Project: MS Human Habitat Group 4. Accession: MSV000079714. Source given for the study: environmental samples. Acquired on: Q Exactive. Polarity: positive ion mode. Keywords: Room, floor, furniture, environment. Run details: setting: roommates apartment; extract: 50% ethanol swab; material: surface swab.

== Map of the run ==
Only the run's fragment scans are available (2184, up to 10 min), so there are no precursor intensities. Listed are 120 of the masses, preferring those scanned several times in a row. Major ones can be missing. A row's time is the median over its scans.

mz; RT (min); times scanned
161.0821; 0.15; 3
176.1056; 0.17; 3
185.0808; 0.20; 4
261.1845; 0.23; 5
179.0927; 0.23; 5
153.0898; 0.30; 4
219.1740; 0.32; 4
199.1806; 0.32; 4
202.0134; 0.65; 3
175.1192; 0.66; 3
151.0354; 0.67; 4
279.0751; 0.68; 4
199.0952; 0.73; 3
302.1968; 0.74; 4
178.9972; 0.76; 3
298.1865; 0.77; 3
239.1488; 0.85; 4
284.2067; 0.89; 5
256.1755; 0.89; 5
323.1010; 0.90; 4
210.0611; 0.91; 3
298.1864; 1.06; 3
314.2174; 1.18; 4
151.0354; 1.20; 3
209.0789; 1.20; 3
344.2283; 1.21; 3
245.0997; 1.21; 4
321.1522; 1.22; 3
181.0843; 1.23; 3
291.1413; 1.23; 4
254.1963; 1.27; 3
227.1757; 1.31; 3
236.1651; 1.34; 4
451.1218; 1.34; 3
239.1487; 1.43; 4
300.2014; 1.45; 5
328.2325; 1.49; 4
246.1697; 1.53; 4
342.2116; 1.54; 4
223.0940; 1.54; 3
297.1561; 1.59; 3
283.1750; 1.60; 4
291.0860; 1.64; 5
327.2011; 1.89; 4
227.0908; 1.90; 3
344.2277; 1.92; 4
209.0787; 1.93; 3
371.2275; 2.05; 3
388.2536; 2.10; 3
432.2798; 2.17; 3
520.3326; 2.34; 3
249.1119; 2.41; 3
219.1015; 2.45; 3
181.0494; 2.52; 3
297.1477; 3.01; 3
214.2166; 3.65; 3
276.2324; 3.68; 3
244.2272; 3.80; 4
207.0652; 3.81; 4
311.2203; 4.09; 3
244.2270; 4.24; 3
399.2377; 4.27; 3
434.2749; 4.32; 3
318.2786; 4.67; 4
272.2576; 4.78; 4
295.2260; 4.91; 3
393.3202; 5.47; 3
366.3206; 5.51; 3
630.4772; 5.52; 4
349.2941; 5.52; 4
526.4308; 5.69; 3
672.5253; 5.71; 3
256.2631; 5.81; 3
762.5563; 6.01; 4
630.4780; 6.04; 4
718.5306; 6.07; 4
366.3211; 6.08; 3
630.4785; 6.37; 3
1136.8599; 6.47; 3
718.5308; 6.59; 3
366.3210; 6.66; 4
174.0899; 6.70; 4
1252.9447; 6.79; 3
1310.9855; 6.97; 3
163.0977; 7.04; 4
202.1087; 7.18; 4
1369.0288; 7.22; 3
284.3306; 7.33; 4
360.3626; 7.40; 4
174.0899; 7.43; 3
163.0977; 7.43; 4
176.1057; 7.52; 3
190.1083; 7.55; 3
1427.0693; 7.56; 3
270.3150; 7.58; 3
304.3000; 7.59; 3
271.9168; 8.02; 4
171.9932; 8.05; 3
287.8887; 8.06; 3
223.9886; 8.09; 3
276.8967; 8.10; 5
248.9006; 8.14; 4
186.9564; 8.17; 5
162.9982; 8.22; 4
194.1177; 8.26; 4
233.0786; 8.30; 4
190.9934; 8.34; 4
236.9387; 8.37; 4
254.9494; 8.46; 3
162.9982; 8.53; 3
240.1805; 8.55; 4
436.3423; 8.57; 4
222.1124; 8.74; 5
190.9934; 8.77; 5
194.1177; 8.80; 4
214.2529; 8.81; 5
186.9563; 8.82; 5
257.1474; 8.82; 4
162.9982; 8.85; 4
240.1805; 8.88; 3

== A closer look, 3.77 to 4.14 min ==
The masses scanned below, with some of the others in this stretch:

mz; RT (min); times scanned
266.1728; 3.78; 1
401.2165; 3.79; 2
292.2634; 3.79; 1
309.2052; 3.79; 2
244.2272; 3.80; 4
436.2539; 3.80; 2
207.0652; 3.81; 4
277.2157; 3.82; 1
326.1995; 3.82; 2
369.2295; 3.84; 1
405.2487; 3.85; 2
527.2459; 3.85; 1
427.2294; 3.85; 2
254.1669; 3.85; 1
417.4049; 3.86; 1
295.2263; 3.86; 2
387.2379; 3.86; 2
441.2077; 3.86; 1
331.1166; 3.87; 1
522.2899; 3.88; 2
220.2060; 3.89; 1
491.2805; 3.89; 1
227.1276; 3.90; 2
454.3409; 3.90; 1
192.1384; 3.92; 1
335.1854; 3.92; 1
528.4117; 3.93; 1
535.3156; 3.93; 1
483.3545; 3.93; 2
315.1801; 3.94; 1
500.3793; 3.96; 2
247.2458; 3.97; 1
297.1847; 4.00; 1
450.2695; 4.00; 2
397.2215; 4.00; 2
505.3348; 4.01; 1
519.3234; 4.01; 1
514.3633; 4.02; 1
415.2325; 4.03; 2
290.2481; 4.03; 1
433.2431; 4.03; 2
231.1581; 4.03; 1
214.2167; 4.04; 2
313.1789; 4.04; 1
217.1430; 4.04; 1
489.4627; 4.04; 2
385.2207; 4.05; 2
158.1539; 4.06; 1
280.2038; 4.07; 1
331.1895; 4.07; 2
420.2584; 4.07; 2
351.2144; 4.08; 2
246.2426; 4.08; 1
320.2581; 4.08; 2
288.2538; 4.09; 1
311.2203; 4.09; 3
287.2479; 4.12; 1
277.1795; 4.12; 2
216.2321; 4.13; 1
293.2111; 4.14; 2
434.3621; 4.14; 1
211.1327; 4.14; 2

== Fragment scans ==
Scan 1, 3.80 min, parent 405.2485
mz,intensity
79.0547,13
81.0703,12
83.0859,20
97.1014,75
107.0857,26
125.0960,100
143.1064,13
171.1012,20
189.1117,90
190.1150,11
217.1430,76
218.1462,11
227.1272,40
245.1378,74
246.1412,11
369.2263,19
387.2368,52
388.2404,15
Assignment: Ion formula probably C20H37O8+.
Peaks:
387.2368: C20H35O7+ (H2O lost)
369.2263: C20H33O6+ (2 H2O lost)
245.1378: C12H21O5+
227.1272: C12H19O4+
217.1430: C11H21O4+
189.1117: C9H17O4+
171.1012: C9H15O3+
143.1064: C8H15O2+
125.0960: C8H13O+
107.0857: C8H11+
97.1014: C7H13+
83.0859: C6H11+
81.0703: C6H9+
79.0547: C6H7+

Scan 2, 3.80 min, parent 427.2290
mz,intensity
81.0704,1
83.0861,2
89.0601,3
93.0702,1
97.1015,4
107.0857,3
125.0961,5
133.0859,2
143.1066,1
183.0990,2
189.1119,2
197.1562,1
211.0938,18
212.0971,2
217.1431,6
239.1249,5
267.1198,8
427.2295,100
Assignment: Ion formula probably C20H36NaO8+.
Peaks:
427.2295: C20H36NaO8+ (precursor)
267.1198: C12H20NaO5+
239.1249: C11H20NaO4+
217.1431: C11H21O4+
211.0938: C9H16NaO4+
189.1119: C9H17O4+
183.0990: C8H16NaO3+
143.1066: C8H15O2+
125.0961: C8H13O+
107.0857: C8H11+
97.1015: C7H13+
93.0702: C7H9+
89.0601: C4H9O2+
83.0861: C6H11+
81.0704: C6H9+

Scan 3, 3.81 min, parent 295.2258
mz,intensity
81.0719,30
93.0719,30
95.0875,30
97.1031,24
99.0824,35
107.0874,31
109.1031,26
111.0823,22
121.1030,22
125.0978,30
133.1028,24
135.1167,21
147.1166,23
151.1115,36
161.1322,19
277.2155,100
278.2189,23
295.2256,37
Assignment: C18H31O3+; most likely C18H30O3 as [M+H]+. No structure assigned. Much of the strong signal is not assigned to this ion.

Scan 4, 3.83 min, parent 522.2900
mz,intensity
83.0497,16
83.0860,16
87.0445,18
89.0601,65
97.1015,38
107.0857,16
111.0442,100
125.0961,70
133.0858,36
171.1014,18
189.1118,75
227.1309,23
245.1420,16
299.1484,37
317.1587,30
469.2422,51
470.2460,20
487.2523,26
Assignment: Ion formula probably C24H44NO11+. (p = 0.79).
Peaks:
487.2523: C24H39O10+ (H2O + NH3 lost)
469.2422: C24H37O9+ (2 H2O + NH3 lost)
317.1587: C15H25O7+
299.1484: C15H23O6+
245.1420: C15H19NO2+•
227.1309: C15H17NO+•
189.1118: C9H17O4+
171.1014: C9H15O3+
125.0961: C8H13O+
111.0442: C6H7O2+
107.0857: C8H11+
97.1015: C7H13+
89.0601: C4H9O2+
87.0445: C4H7O2+
83.0860: C6H11+
83.0497: C5H7O+

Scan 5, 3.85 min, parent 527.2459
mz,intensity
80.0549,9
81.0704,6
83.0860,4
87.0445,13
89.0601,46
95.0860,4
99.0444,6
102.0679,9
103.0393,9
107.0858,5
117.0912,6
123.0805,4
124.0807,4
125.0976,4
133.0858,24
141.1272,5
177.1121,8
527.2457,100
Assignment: Ion formula probably C24H40NaO11+. (p = 0.55).
Peaks:
527.2457: C24H40NaO11+ (precursor)
177.1121: C8H17O4+
141.1272: C9H17O+
123.0805: C8H11O+
117.0912: C6H13O2+
107.0858: C8H11+
103.0393: C4H7O3+
99.0444: C5H7O2+
95.0860: C7H11+
89.0601: C4H9O2+
87.0445: C4H7O2+
83.0860: C6H11+
81.0704: C6H9+

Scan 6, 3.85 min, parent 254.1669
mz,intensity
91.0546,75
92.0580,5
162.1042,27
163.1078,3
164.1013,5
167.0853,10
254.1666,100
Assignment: Ion formula probably C15H25ClN+. (p = 0.64).
Peaks:
254.1666: C15H25ClN+ (precursor)
162.1042: C8H17ClN+ (C7H8 lost)
91.0546: C7H7+

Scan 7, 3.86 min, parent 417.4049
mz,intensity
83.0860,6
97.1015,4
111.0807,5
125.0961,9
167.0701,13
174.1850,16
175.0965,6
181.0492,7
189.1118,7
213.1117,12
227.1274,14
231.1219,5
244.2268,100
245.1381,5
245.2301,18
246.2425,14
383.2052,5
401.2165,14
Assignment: Fragments with one fitting formula: 174.1850 C10H24NO+, 125.0961 C8H13O+, 83.0860 C6H11+. Formula: undetermined. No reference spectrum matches.

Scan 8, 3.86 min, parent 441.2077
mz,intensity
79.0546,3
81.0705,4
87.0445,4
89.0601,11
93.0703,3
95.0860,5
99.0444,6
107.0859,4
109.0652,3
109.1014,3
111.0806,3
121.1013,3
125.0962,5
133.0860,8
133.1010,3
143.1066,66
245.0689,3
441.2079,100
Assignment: Fragments with one fitting formula: 125.0962 C8H13O+, 107.0859 C8H11+, 99.0444 C5H7O2+, 95.0860 C7H11+, 89.0601 C4H9O2+, 87.0445 C4H7O2+, 81.0705 C6H9+. Commonly read as 89.0601 (polyethylene glycol unit), though other structures fit. Tentative formulas, best first: C17H33N2O11+ 0.31. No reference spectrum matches.

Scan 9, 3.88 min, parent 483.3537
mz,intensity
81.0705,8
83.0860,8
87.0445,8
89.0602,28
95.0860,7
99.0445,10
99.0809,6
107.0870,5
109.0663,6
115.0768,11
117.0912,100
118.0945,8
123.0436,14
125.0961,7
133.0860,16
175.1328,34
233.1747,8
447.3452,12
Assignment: Tentatively PPG (8), CC(O)COC(C)COC(C)COC(C)COC(C)COC(C)COC(C)COC(C)CO (C24H50O9, [M+H]+). This scan alone may not settle the call. (p = 0.55).
Peaks:
233.1747: C12H25O4+
175.1328: C9H19O3+
125.0961: C8H13O+
123.0436: C7H7O2+
117.0912: C6H13O2+
99.0809: C6H11O+
99.0445: C5H7O2+
95.0860: C7H11+
89.0602: C4H9O2+
87.0445: C4H7O2+
83.0860: C6H11+
81.0705: C6H9+
Chance of each structure for C24H50O9 [M+H]+:
55% PPG (8), CC(O)COC(C)COC(C)COC(C)COC(C)COC(C)COC(C)COC(C)CO
3% OCCCOCCCOCCCOCCCOCCCOCCCOCCCOCCCO
42% not listed

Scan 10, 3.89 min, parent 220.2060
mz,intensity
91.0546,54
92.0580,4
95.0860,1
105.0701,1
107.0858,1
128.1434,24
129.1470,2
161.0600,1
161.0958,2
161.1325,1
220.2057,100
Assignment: The ion is C15H26N+. (p = 1.00).
Peaks:
220.2057: C15H26N+ (precursor)
128.1434: C8H18N+ (C7H8 lost)
91.0546: C7H7+

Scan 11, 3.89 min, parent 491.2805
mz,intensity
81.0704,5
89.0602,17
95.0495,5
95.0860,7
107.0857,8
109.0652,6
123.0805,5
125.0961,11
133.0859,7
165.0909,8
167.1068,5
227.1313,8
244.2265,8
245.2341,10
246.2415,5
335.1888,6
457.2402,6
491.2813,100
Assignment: C22H44NaO10+; most likely C22H44O10 as [M+Na]+. No structure assigned. This ion alone may not settle the call. (p = 0.74).
Peaks:
491.2813: C22H44NaO10+ (precursor)
167.1068: C10H15O2+
165.0909: C10H13O2+
125.0961: C8H13O+
123.0805: C8H11O+
109.0652: C7H9O+
107.0857: C8H11+
95.0860: C7H11+
95.0495: C6H7O+
89.0602: C4H9O2+
81.0704: C6H9+

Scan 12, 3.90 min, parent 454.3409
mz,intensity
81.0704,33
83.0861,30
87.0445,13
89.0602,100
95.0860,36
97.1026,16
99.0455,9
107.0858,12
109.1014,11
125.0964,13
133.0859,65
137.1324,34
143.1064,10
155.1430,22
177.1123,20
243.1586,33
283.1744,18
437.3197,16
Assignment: Fragments with one fitting formula: 155.1430 C10H19O+, 137.1324 C10H17+, 125.0964 C8H13O+, 109.1014 C8H13+, 107.0858 C8H11+, 95.0860 C7H11+, 89.0602 C4H9O2+, 87.0445 C4H7O2+, 83.0861 C6H11+, 81.0704 C6H9+. Commonly read as 89.0602 (polyethylene glycol unit), though other structures fit. Formula: undetermined. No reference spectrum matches.

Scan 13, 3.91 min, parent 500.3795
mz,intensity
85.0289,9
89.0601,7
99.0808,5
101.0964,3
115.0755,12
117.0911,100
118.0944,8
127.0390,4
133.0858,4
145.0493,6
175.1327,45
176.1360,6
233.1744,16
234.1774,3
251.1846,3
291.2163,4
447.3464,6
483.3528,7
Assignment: Comes out with scan 9, and together they fit one molecule, C24H50O9, as [M+H]+ there and [M+NH4]+ here. Likely PPG (8), CC(O)COC(C)COC(C)COC(C)COC(C)COC(C)COC(C)COC(C)CO (C24H50O9, [M+NH4]+). (p = 0.75).
Peaks:
483.3528: C24H51O9+ (NH3 lost)
233.1744: C12H25O4+
175.1327: C9H19O3+
145.0493: C6H9O4+
117.0911: C6H13O2+
115.0755: C6H11O2+
99.0808: C6H11O+
89.0601: C4H9O2+ (*COC(C)CO)
85.0289: C4H5O2+
Chance of each structure for C24H50O9 [M+NH4]+:
75% PPG (8), CC(O)COC(C)COC(C)COC(C)COC(C)COC(C)COC(C)COC(C)CO
5% OCCCOCCCOCCCOCCCOCCCOCCCOCCCOCCCO
4% CC(O)COC(C)COC(C)COC(C)COCC(C)OCC(C)OCC(C)OCC(C)O
16% not listed

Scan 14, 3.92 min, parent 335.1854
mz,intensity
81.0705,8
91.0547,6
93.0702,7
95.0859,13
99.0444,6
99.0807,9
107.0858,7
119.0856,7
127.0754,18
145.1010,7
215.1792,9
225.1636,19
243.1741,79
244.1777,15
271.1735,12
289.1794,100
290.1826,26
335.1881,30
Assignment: The ion is C19H27O5+. (p = 1.00).
Peaks:
335.1881: C19H27O5+ (precursor)
289.1794: C18H25O3+ (CH2O2 lost)
243.1741: C17H23O+ (C2H4O4 lost)
225.1636: C17H21+
215.1792: C16H23+
145.1010: C11H13+
127.0754: C7H11O2+
119.0856: C9H11+
107.0858: C8H11+
99.0807: C6H11O+
99.0444: C5H7O2+
95.0859: C7H11+
93.0702: C7H9+
91.0547: C7H7+
81.0705: C6H9+

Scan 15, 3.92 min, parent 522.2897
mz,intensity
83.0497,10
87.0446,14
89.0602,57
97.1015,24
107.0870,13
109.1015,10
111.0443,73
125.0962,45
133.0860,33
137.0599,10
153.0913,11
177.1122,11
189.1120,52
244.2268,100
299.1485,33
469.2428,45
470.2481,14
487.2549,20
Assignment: Ion formula probably C24H44NO11+. (p = 0.79).
Peaks:
487.2549: C24H39O10+ (H2O + NH3 lost)
469.2428: C24H37O9+ (2 H2O + NH3 lost)
299.1485: C15H23O6+
244.2268: C14H30NO2+
189.1120: C9H17O4+
177.1122: C8H17O4+
153.0913: C9H13O2+
137.0599: C8H9O2+
125.0962: C8H13O+
111.0443: C6H7O2+
109.1015: C8H13+
97.1015: C7H13+
89.0602: C4H9O2+
87.0446: C4H7O2+
83.0497: C5H7O+

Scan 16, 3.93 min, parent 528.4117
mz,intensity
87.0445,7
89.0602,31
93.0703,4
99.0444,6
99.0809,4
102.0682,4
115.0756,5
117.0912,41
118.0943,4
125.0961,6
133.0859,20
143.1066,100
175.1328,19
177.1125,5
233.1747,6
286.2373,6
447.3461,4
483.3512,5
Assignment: C26H58NO9+; most likely C26H54O9 as [M+NH4]+. No structure assigned. This scan alone may not settle the call. (p = 0.86).
Peaks:
483.3512: C24H51O9+ (C2H7N lost)
286.2373: C16H32NO3+
233.1747: C12H25O4+
177.1125: C8H17O4+
175.1328: C9H19O3+
143.1066: C8H15O2+
125.0961: C8H13O+
117.0912: C6H13O2+
115.0756: C6H11O2+
99.0809: C6H11O+
99.0444: C5H7O2+
93.0703: C7H9+
89.0602: C4H9O2+
87.0445: C4H7O2+

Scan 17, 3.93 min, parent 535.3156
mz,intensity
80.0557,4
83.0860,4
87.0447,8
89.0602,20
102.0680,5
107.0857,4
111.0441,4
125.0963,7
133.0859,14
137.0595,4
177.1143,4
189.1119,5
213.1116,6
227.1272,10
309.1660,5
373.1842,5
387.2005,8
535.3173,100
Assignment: Fragments with one fitting formula: 125.0963 C8H13O+, 111.0441 C6H7O2+, 107.0857 C8H11+, 89.0602 C4H9O2+, 87.0447 C4H7O2+, 83.0860 C6H11+. Commonly read as 89.0602 (polyethylene glycol unit), though other structures fit. Formula: undetermined. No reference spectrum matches.

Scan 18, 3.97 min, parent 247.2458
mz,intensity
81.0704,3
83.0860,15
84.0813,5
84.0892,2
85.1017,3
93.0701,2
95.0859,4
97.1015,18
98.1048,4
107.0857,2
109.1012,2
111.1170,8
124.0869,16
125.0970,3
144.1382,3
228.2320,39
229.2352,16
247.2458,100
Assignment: Formula: undetermined. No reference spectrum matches.

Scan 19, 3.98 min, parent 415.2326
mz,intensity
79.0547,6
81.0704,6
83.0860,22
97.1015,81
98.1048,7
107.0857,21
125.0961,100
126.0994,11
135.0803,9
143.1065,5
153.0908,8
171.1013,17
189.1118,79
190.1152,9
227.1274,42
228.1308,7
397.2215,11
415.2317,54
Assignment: The ion is C21H35O8+. (p = 0.94).
Peaks:
415.2317: C21H35O8+ (precursor)
397.2215: C21H33O7+ (H2O lost)
227.1274: C12H19O4+
189.1118: C9H17O4+
171.1013: C9H15O3+
153.0908: C9H13O2+
143.1065: C8H15O2+
135.0803: C9H11O+
125.0961: C8H13O+
107.0857: C8H11+
97.1015: C7H13+
83.0860: C6H11+
81.0704: C6H9+
79.0547: C6H7+

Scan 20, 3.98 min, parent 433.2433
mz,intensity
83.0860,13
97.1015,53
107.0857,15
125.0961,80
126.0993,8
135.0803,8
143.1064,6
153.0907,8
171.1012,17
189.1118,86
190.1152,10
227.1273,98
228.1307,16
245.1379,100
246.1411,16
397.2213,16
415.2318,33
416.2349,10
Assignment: Ion formula probably C21H37O9+.
Peaks:
415.2318: C21H35O8+ (H2O lost)
397.2213: C21H33O7+ (2 H2O lost)
245.1379: C12H21O5+
227.1273: C12H19O4+
189.1118: C9H17O4+
171.1012: C9H15O3+
153.0907: C9H13O2+
143.1064: C8H15O2+
135.0803: C9H11O+
125.0961: C8H13O+
107.0857: C8H11+
97.1015: C7H13+
83.0860: C6H11+

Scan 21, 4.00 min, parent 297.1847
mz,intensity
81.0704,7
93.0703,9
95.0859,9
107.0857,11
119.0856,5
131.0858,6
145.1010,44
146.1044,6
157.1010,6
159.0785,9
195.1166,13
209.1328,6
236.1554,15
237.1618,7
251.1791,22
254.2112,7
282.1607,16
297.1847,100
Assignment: The ion is C20H25O2+. (p = 1.00). Class: Prenol lipids.
Peaks:
297.1847: C20H25O2+ (precursor)
282.1607: C19H22O2+•
251.1791: C19H23+ (CH2O2 lost)
236.1554: C18H20+•
209.1328: C16H17+ (C4H8O2 lost)
195.1166: C15H15+
157.1010: C12H13+
145.1010: C11H13+
131.0858: C10H11+
119.0856: C9H11+
107.0857: C8H11+
95.0859: C7H11+
93.0703: C7H9+
81.0704: C6H9+

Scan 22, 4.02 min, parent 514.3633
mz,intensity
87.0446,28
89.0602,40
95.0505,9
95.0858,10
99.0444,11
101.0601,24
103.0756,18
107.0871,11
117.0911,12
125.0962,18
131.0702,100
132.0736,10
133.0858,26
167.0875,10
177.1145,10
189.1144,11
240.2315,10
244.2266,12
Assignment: Fragments with one fitting formula: 125.0962 C8H13O+, 117.0911 C6H13O2+, 103.0756 C5H11O2+, 101.0601 C5H9O2+, 99.0444 C5H7O2+, 95.0858 C7H11+, 89.0602 C4H9O2+, 87.0446 C4H7O2+. Commonly read as 89.0602 (polyethylene glycol unit), though other structures fit. Formula: undetermined. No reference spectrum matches.

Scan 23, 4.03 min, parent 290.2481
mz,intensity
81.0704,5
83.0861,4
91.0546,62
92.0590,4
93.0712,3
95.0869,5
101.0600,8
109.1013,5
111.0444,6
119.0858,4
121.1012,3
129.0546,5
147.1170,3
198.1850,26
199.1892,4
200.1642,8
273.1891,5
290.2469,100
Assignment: Tentative formulas, best first: C19H32NO+ 0.72. If right, neutral C19H31NO, [M+H]+. If C19H32NO+: assigned ions: 198.1850 C12H24NO+, 147.1170 C11H15+, 121.1012 C9H13+, 119.0858 C9H11+, 109.1013 C8H13+, 91.0546 C7H7+, 83.0861 C6H11+, 81.0704 C6H9+. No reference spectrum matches.

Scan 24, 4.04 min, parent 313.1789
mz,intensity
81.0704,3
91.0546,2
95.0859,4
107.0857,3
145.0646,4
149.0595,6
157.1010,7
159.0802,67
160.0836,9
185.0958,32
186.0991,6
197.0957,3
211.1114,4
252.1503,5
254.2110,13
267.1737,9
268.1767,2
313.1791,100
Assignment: The ion is C20H25O3+. (p = 1.00). Class: Prenol lipids.
Peaks:
313.1791: C20H25O3+ (precursor)
267.1737: C19H23O+ (CH2O2 lost)
211.1114: C15H15O+
197.0957: C14H13O+
185.0958: C13H13O+
159.0802: C11H11O+
157.1010: C12H13+
149.0595: C9H9O2+
145.0646: C10H9O+
107.0857: C8H11+
95.0859: C7H11+
81.0704: C6H9+

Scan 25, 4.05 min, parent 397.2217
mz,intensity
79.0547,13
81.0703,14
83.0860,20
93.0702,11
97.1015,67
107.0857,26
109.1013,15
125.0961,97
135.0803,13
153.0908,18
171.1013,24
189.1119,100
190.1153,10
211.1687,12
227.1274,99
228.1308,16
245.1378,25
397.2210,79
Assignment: Formula only (level 4): ion C21H33O7+; adduct uncertain.
Peaks:
397.2210: C21H33O7+ (precursor)
245.1378: C12H21O5+
227.1274: C12H19O4+
211.1687: C13H23O2+
189.1119: C9H17O4+
171.1013: C9H15O3+
153.0908: C9H13O2+
135.0803: C9H11O+
125.0961: C8H13O+
109.1013: C8H13+
107.0857: C8H11+
97.1015: C7H13+
93.0702: C7H9+
83.0860: C6H11+
81.0703: C6H9+
79.0547: C6H7+

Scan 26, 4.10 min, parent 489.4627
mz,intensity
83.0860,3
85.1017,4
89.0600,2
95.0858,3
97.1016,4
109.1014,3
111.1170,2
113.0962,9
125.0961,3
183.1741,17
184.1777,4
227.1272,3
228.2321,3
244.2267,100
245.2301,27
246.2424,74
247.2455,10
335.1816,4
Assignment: Fragments with one fitting formula: 113.0962 C7H13O+. Tentative formulas, best first: C28H61N2O4+ 0.09. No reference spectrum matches.

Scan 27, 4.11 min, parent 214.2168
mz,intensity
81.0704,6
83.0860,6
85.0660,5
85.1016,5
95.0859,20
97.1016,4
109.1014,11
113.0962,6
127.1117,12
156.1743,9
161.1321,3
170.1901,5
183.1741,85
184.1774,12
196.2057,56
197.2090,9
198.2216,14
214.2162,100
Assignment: C13H28NO+; most likely C13H27NO as [M+H]+. No structure assigned. (p = 0.96).
Peaks:
214.2162: C13H28NO+ (precursor)
196.2057: C13H26N+ (H2O lost)
183.1741: C12H23O+ (CH5N lost)
170.1901: C11H24N+ (C2H4O lost)
156.1743: C10H22N+ (C3H6O lost)
127.1117: C8H15O+ (C5H13N lost)
113.0962: C7H13O+
109.1014: C8H13+
97.1016: C7H13+
95.0859: C7H11+
85.1016: C6H13+
83.0860: C6H11+
81.0704: C6H9+
Chance of each structure for C13H27NO [M+H]+:
19% 1-(methylamino)dodecan-4-one, CCCCCCCCC(=O)CCCNC
81% not listed

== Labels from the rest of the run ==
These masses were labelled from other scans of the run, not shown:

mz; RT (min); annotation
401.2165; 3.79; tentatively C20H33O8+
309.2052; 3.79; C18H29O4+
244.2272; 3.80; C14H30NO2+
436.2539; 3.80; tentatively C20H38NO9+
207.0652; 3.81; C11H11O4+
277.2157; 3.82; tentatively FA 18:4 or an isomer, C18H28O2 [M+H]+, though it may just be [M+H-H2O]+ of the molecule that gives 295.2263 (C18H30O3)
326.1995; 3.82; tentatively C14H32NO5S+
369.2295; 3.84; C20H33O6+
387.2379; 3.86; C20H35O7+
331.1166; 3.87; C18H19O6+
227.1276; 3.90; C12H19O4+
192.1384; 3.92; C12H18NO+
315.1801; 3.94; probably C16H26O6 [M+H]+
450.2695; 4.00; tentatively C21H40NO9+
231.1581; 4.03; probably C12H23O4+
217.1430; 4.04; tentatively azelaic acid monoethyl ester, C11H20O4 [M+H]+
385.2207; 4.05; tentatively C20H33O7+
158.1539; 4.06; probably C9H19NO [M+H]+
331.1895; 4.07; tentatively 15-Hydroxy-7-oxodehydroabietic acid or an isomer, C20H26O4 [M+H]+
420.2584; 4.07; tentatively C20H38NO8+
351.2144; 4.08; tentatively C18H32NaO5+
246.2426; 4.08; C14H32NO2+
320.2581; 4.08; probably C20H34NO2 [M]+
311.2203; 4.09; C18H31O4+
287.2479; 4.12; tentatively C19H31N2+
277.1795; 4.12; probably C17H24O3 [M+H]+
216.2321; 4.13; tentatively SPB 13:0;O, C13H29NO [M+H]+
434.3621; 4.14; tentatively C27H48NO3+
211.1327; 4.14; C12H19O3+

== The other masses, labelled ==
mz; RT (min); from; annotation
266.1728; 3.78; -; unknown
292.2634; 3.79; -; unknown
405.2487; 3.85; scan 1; tentatively C20H37O8+
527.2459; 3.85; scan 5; tentatively C24H40NaO11+
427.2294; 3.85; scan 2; tentatively C20H36NaO8+
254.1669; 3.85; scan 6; tentatively C15H25ClN+
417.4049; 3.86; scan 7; unknown
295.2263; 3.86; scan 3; probably C18H30O3 [M+H]+ (the spectrum may be mixed)
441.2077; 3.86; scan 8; unknown
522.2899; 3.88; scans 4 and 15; tentatively C24H44NO11+
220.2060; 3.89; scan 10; C15H26N+
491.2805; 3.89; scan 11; probably C22H44O10 [M+Na]+
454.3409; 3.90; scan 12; unknown
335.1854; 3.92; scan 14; C19H27O5+
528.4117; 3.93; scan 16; probably C26H54O9 [M+NH4]+
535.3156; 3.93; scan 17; unknown
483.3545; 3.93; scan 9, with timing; probably [M+H]+ of the molecule that gives 500.3793 (likely PPG (8)), usually a lab contaminant
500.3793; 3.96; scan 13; likely PPG (8), C24H50O9 [M+NH4]+, usually a lab contaminant
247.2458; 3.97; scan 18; unknown
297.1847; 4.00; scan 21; C20H25O2+
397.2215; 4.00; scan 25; C21H33O7+
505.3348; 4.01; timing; probably [M+Na]+ of the molecule that gives 500.3793 (likely PPG (8)), usually a lab contaminant
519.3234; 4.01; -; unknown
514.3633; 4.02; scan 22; unknown
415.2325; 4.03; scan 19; C21H35O8+
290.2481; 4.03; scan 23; unknown
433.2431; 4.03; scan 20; tentatively C21H37O9+
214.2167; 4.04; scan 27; probably C13H27NO [M+H]+
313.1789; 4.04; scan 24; C20H25O3+
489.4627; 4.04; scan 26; unknown
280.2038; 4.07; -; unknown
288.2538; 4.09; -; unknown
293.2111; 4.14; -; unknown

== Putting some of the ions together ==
- At 3.96 min, 3 masses probably come from one molecule, likely PPG (8) (C24H50O9), usually a lab contaminant: 500.3793 [M+NH4]+, 483.3545 [M+H]+ and 505.3348 [M+Na]+.